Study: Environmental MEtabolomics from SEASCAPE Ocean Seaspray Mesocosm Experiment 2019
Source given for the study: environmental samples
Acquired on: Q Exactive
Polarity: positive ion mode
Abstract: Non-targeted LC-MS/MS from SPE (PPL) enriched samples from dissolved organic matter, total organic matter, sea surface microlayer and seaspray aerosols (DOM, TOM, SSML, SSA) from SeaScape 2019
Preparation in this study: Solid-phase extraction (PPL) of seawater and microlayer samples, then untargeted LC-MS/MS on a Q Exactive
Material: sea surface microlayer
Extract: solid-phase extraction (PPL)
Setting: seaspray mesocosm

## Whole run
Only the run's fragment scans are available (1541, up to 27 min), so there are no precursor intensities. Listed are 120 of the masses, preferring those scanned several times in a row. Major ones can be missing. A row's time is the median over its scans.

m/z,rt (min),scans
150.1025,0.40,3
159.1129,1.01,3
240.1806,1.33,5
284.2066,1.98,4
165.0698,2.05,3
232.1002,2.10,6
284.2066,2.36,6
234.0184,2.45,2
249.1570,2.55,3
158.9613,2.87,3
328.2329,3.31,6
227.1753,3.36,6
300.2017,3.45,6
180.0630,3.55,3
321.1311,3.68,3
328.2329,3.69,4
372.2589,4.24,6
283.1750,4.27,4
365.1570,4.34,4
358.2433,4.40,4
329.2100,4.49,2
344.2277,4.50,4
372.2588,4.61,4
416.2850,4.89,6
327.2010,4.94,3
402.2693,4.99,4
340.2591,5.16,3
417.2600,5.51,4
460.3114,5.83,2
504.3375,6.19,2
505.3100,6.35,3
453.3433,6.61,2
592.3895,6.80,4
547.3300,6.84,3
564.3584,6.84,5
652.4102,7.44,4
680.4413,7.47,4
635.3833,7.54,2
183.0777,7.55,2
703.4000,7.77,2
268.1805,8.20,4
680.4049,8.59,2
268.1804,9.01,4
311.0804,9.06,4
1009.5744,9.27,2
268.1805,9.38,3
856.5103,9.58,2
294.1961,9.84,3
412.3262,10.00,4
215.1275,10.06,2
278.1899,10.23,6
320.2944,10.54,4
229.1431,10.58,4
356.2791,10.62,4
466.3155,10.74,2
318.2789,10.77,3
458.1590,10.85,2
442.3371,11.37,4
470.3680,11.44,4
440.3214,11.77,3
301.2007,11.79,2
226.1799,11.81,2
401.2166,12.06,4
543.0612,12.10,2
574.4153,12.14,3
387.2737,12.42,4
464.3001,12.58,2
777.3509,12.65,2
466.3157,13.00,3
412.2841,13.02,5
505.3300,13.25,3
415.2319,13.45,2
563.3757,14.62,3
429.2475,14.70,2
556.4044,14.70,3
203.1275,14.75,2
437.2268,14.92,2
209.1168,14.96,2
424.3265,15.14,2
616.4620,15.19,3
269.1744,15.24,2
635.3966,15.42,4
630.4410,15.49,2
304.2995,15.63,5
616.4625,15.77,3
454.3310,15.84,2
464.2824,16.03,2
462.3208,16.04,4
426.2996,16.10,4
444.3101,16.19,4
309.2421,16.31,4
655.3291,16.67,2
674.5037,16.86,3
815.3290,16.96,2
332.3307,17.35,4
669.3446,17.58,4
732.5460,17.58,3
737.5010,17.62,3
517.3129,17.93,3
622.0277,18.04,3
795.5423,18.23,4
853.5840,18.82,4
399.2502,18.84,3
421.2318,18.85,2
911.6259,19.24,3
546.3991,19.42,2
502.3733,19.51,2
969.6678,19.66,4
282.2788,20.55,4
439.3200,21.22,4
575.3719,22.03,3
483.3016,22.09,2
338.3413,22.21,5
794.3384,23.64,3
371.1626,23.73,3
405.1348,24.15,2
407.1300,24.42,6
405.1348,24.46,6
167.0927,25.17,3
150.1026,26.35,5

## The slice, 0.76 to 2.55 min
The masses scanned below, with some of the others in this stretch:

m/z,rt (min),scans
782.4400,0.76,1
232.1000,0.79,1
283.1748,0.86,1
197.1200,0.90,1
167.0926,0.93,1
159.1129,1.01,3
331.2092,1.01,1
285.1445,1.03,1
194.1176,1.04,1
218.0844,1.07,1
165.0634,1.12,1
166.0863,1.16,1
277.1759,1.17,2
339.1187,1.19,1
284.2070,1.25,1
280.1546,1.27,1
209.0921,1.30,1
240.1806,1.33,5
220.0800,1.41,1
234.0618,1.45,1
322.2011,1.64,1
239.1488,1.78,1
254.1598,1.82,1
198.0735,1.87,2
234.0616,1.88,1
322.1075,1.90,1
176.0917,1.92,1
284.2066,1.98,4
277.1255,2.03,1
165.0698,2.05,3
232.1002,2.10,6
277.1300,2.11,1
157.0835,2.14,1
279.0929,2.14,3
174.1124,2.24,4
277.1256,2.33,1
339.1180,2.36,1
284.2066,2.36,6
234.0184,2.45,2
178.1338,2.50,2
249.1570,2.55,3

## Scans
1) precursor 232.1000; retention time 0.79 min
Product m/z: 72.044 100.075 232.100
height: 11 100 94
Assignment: C10H18NO3S+; most likely C10H17NO3S as [M+H]+. No structure assigned.
Peak formulas, by exact mass: 72.044 = C3H6NO+; 100.075 = C5H10NO+; 232.100 = precursor

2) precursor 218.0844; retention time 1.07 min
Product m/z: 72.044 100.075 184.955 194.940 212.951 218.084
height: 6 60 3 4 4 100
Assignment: Fragments with one fitting formula: 100.075 C5H10NO+, 72.044 C3H6NO+. Ranked ion formulas (unconfirmed): C9H16NO3S+ 0.25. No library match.

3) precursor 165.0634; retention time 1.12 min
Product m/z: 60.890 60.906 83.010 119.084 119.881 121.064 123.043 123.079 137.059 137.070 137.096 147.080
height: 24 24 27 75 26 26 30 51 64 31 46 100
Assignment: Losses from the precursor: CO to 137.070. Fragments with one fitting formula: 121.064 C8H9O+. No confident formula. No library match.

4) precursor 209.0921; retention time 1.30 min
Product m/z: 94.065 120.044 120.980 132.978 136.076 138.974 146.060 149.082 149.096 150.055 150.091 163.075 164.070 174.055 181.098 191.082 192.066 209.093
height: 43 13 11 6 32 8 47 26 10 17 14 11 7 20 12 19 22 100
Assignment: Losses from the precursor: NH3 to 192.066, H2O to 191.082, CO to 181.098, H2O + NH3 to 174.055. Fragments with one fitting formula: 150.091 C9H12NO+, 136.076 C8H10NO+, 94.065 C6H8N+. No confident formula. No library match.

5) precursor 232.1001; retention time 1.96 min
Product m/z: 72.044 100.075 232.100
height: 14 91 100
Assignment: C10H18NO3S+; most likely C10H17NO3S as [M+H]+. No structure assigned.
Peak formulas, by exact mass: 72.044 = C3H6NO+; 100.075 = C5H10NO+; 232.100 = precursor

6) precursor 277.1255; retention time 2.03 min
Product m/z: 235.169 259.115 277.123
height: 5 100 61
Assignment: Losses from the precursor: H2O to 259.115. Ranked ion formulas (unconfirmed): C16H21O2S+ 0.46. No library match.

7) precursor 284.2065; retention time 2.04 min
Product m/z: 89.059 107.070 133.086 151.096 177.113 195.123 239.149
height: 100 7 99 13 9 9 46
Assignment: Tentatively 3,6,9,12,15-Pentaoxaheptadecan-1-ol, CCOCCOCCOCCOCCOCCO (C12H26O6, [M+NH4]+).
Chance of each structure for C12H26O6 [M+NH4]+: 0.54 3,6,9,12,15-Pentaoxaheptadecan-1-ol, CCOCCOCCOCCOCCOCCO; 0.46 none of these
Peak formulas, by exact mass: 89.059 = C4H9O2+; 107.070 = C4H11O3+; 133.086 = C6H13O3+; 151.096 = C6H15O4+; 195.123 = C8H19O5+ (C4H11NO lost); 239.149 = C10H23O6+ (C2H7N lost)

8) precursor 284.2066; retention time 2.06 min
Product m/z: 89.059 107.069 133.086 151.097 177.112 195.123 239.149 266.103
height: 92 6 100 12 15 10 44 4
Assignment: Tentatively 3,6,9,12,15-Pentaoxaheptadecan-1-ol, CCOCCOCCOCCOCCOCCO (C12H26O6, [M+NH4]+).
Chance of each structure for C12H26O6 [M+NH4]+: 0.54 3,6,9,12,15-Pentaoxaheptadecan-1-ol, CCOCCOCCOCCOCCOCCO; 0.46 none of these
Peak formulas, by exact mass: 89.059 = C4H9O2+; 107.069 = C4H11O3+; 133.086 = C6H13O3+; 151.097 = C6H15O4+; 195.123 = C8H19O5+ (C4H11NO lost); 239.149 = C10H23O6+ (C2H7N lost)

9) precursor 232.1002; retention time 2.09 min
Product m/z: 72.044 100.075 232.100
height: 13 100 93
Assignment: C10H18NO3S+; most likely C10H17NO3S as [M+H]+. No structure assigned.
Peak formulas, by exact mass: 72.044 = C3H6NO+; 100.075 = C5H10NO+; 232.100 = precursor

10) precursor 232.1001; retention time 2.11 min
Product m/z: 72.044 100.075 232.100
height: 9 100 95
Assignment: C10H18NO3S+; most likely C10H17NO3S as [M+H]+. No structure assigned.
Peak formulas, by exact mass: 72.044 = C3H6NO+; 100.075 = C5H10NO+; 232.100 = precursor

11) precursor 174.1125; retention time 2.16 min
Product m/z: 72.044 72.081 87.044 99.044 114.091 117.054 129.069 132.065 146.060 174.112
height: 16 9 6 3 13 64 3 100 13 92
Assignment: C8H16NO3+; most likely C8H15NO3 as [M+H]+. No structure assigned.
Chance of each structure for C8H15NO3 [M+H]+: 0.17 methyl 2-propan-2-yl-1,2-oxazolidine-5-carboxylate, COC(=O)C1CCN(C(C)C)O1; 0.83 none of these
Peak formulas, by exact mass: 72.044 = C3H6NO+; 72.081 = C4H10N+; 87.044 = C4H7O2+ (C4H9NO lost); 114.091 = C6H12NO+ (C2H4O2 lost); 117.054 = C5H9O3+ (C3H7N lost); 132.065 = C5H10NO3+ (C3H6 lost); 174.112 = precursor

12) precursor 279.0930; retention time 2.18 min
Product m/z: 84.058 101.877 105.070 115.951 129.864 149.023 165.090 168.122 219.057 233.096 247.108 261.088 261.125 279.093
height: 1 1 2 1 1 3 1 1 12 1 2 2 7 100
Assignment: Ion formula probably C18H16OP+. A better scan would help confirm this.

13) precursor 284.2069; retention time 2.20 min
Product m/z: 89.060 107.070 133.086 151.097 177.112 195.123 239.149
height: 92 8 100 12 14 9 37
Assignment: Tentatively 3,6,9,12,15-Pentaoxaheptadecan-1-ol, CCOCCOCCOCCOCCOCCO (C12H26O6, [M+NH4]+).
Chance of each structure for C12H26O6 [M+NH4]+: 0.54 3,6,9,12,15-Pentaoxaheptadecan-1-ol, CCOCCOCCOCCOCCOCCO; 0.46 none of these
Peak formulas, by exact mass: 89.060 = C4H9O2+; 107.070 = C4H11O3+; 133.086 = C6H13O3+; 151.097 = C6H15O4+; 195.123 = C8H19O5+ (C4H11NO lost); 239.149 = C10H23O6+ (C2H7N lost)

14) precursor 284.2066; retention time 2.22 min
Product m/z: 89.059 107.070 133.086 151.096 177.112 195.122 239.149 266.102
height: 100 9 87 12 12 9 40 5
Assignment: Tentatively 3,6,9,12,15-Pentaoxaheptadecan-1-ol, CCOCCOCCOCCOCCOCCO (C12H26O6, [M+NH4]+).
Chance of each structure for C12H26O6 [M+NH4]+: 0.54 3,6,9,12,15-Pentaoxaheptadecan-1-ol, CCOCCOCCOCCOCCOCCO; 0.46 none of these
Peak formulas, by exact mass: 89.059 = C4H9O2+; 107.070 = C4H11O3+; 133.086 = C6H13O3+; 151.096 = C6H15O4+; 195.122 = C8H19O5+ (C4H11NO lost); 239.149 = C10H23O6+ (C2H7N lost)

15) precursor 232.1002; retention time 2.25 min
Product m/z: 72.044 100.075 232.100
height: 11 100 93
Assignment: Ion formula probably C10H18NO3S+.
Peak formulas, by exact mass: 72.044 = C3H6NO+; 100.075 = C5H10NO+; 232.100 = precursor

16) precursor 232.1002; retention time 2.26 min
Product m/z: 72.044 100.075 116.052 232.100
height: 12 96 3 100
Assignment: C10H18NO3S+; most likely C10H17NO3S as [M+H]+. No structure assigned.
Peak formulas, by exact mass: 72.044 = C3H6NO+; 100.075 = C5H10NO+; 232.100 = precursor

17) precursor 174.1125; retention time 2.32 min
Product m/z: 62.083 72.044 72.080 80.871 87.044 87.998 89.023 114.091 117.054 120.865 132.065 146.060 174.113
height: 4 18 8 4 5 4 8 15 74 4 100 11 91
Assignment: C8H16NO3+; most likely C8H15NO3 as [M+H]+. No structure assigned.
Chance of each structure for C8H15NO3 [M+H]+: 0.17 methyl 2-propan-2-yl-1,2-oxazolidine-5-carboxylate, COC(=O)C1CCN(C(C)C)O1; 0.83 none of these
Peak formulas, by exact mass: 72.044 = C3H6NO+; 72.080 = C4H10N+; 87.044 = C4H7O2+ (C4H9NO lost); 89.023 = C3H5O3+ (C5H11N lost); 114.091 = C6H12NO+ (C2H4O2 lost); 117.054 = C5H9O3+ (C3H7N lost); 132.065 = C5H10NO3+ (C3H6 lost); 174.113 = precursor

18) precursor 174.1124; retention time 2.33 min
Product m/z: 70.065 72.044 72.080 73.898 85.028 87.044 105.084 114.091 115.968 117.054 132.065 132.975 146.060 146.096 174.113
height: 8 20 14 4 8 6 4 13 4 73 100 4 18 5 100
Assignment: C8H16NO3+; most likely C8H15NO3 as [M+H]+. No structure assigned.
Chance of each structure for C8H15NO3 [M+H]+: 0.17 methyl 2-propan-2-yl-1,2-oxazolidine-5-carboxylate, COC(=O)C1CCN(C(C)C)O1; 0.83 none of these
Peak formulas, by exact mass: 70.065 = C4H8N+; 72.044 = C3H6NO+; 72.080 = C4H10N+; 85.028 = C4H5O2+ (C4H11NO lost); 87.044 = C4H7O2+ (C4H9NO lost); 114.091 = C6H12NO+ (C2H4O2 lost); 117.054 = C5H9O3+ (C3H7N lost); 132.065 = C5H10NO3+ (C3H6 lost); 174.113 = precursor

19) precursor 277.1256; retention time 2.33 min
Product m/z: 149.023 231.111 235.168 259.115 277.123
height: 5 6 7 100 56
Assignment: Losses from the precursor: H2O to 259.115. Ranked ion formulas (unconfirmed): C16H21O2S+ 0.34. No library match.

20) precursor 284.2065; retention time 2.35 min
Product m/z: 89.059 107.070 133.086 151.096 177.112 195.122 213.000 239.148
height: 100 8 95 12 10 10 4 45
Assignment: Tentatively 3,6,9,12,15-Pentaoxaheptadecan-1-ol, CCOCCOCCOCCOCCOCCO (C12H26O6, [M+NH4]+). Likely class: Organooxygen compounds.
Chance of each structure for C12H26O6 [M+NH4]+: 0.54 3,6,9,12,15-Pentaoxaheptadecan-1-ol, CCOCCOCCOCCOCCOCCO; 0.46 none of these
Peak formulas, by exact mass: 89.059 = C4H9O2+; 107.070 = C4H11O3+; 133.086 = C6H13O3+; 151.096 = C6H15O4+; 195.122 = C8H19O5+ (C4H11NO lost); 239.148 = C10H23O6+ (C2H7N lost)

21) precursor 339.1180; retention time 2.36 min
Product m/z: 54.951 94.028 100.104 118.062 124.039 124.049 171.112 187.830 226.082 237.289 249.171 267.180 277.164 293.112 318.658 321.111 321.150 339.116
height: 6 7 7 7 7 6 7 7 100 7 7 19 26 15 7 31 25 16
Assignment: Losses from the precursor: CH2O2 to 293.112. Fragments with one fitting formula: 171.112 C8H15N2O2+, 124.039 C6H6NO2+. No confident formula. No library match.

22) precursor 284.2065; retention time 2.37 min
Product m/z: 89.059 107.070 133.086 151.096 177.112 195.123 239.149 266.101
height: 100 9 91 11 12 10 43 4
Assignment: Tentatively 3,6,9,12,15-Pentaoxaheptadecan-1-ol, CCOCCOCCOCCOCCOCCO (C12H26O6, [M+NH4]+). Likely class: Organooxygen compounds.
Chance of each structure for C12H26O6 [M+NH4]+: 0.54 3,6,9,12,15-Pentaoxaheptadecan-1-ol, CCOCCOCCOCCOCCOCCO; 0.46 none of these
Peak formulas, by exact mass: 89.059 = C4H9O2+; 107.070 = C4H11O3+; 133.086 = C6H13O3+; 151.096 = C6H15O4+; 195.123 = C8H19O5+ (C4H11NO lost); 239.149 = C10H23O6+ (C2H7N lost)

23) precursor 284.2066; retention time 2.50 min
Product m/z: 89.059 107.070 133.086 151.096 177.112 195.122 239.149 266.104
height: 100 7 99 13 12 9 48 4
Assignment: Tentatively 3,6,9,12,15-Pentaoxaheptadecan-1-ol, CCOCCOCCOCCOCCOCCO (C12H26O6, [M+NH4]+).
Chance of each structure for C12H26O6 [M+NH4]+: 0.54 3,6,9,12,15-Pentaoxaheptadecan-1-ol, CCOCCOCCOCCOCCOCCO; 0.46 none of these
Peak formulas, by exact mass: 89.059 = C4H9O2+; 107.070 = C4H11O3+; 133.086 = C6H13O3+; 151.096 = C6H15O4+; 195.122 = C8H19O5+ (C4H11NO lost); 239.149 = C10H23O6+ (C2H7N lost)

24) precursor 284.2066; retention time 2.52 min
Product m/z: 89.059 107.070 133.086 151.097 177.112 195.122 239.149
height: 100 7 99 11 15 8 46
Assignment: Tentatively 3,6,9,12,15-Pentaoxaheptadecan-1-ol, CCOCCOCCOCCOCCOCCO (C12H26O6, [M+NH4]+).
Chance of each structure for C12H26O6 [M+NH4]+: 0.54 3,6,9,12,15-Pentaoxaheptadecan-1-ol, CCOCCOCCOCCOCCOCCO; 0.46 none of these
Peak formulas, by exact mass: 89.059 = C4H9O2+; 107.070 = C4H11O3+; 133.086 = C6H13O3+; 151.097 = C6H15O4+; 195.122 = C8H19O5+ (C4H11NO lost); 239.149 = C10H23O6+ (C2H7N lost)

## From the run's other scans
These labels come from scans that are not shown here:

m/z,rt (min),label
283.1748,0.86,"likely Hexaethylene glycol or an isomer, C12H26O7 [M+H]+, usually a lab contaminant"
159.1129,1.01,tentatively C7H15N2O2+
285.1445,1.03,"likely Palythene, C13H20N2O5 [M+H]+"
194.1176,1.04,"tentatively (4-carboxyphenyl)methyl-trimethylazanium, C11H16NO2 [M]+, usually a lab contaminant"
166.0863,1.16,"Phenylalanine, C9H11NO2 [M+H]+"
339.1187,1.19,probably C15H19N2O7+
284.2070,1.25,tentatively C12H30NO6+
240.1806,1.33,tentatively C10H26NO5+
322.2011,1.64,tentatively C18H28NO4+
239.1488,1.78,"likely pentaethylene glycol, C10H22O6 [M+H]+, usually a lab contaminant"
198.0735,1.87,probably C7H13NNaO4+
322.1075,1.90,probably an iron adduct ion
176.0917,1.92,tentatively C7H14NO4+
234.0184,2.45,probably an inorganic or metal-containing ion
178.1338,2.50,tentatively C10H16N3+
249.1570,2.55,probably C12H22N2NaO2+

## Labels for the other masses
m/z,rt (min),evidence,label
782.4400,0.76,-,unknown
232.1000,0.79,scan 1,probably C10H17NO3S [M+H]+
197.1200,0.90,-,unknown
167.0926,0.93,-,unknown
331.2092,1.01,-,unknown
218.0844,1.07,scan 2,unknown
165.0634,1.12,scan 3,unknown
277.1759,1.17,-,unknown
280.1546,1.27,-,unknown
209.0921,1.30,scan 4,unknown
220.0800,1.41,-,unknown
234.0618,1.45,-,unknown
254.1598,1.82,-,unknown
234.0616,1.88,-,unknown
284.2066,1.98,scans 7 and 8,"tentatively 3,6,9,12,15-Pentaoxaheptadecan-1-ol, C12H26O6 [M+NH4]+, usually a lab contaminant"
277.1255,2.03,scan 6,unknown
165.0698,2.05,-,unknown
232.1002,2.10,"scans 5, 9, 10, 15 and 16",probably C10H17NO3S [M+H]+
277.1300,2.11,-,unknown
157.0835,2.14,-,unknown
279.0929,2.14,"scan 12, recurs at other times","tentatively C18H16OP+ (perhaps background, or a peak's tail)"
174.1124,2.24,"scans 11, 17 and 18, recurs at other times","probably C8H15NO3 [M+H]+ (perhaps background, or a peak's tail)"
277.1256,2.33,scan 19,unknown
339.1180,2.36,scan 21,unknown
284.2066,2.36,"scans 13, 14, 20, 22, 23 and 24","tentatively 3,6,9,12,15-Pentaoxaheptadecan-1-ol, C12H26O6 [M+NH4]+, usually a lab contaminant"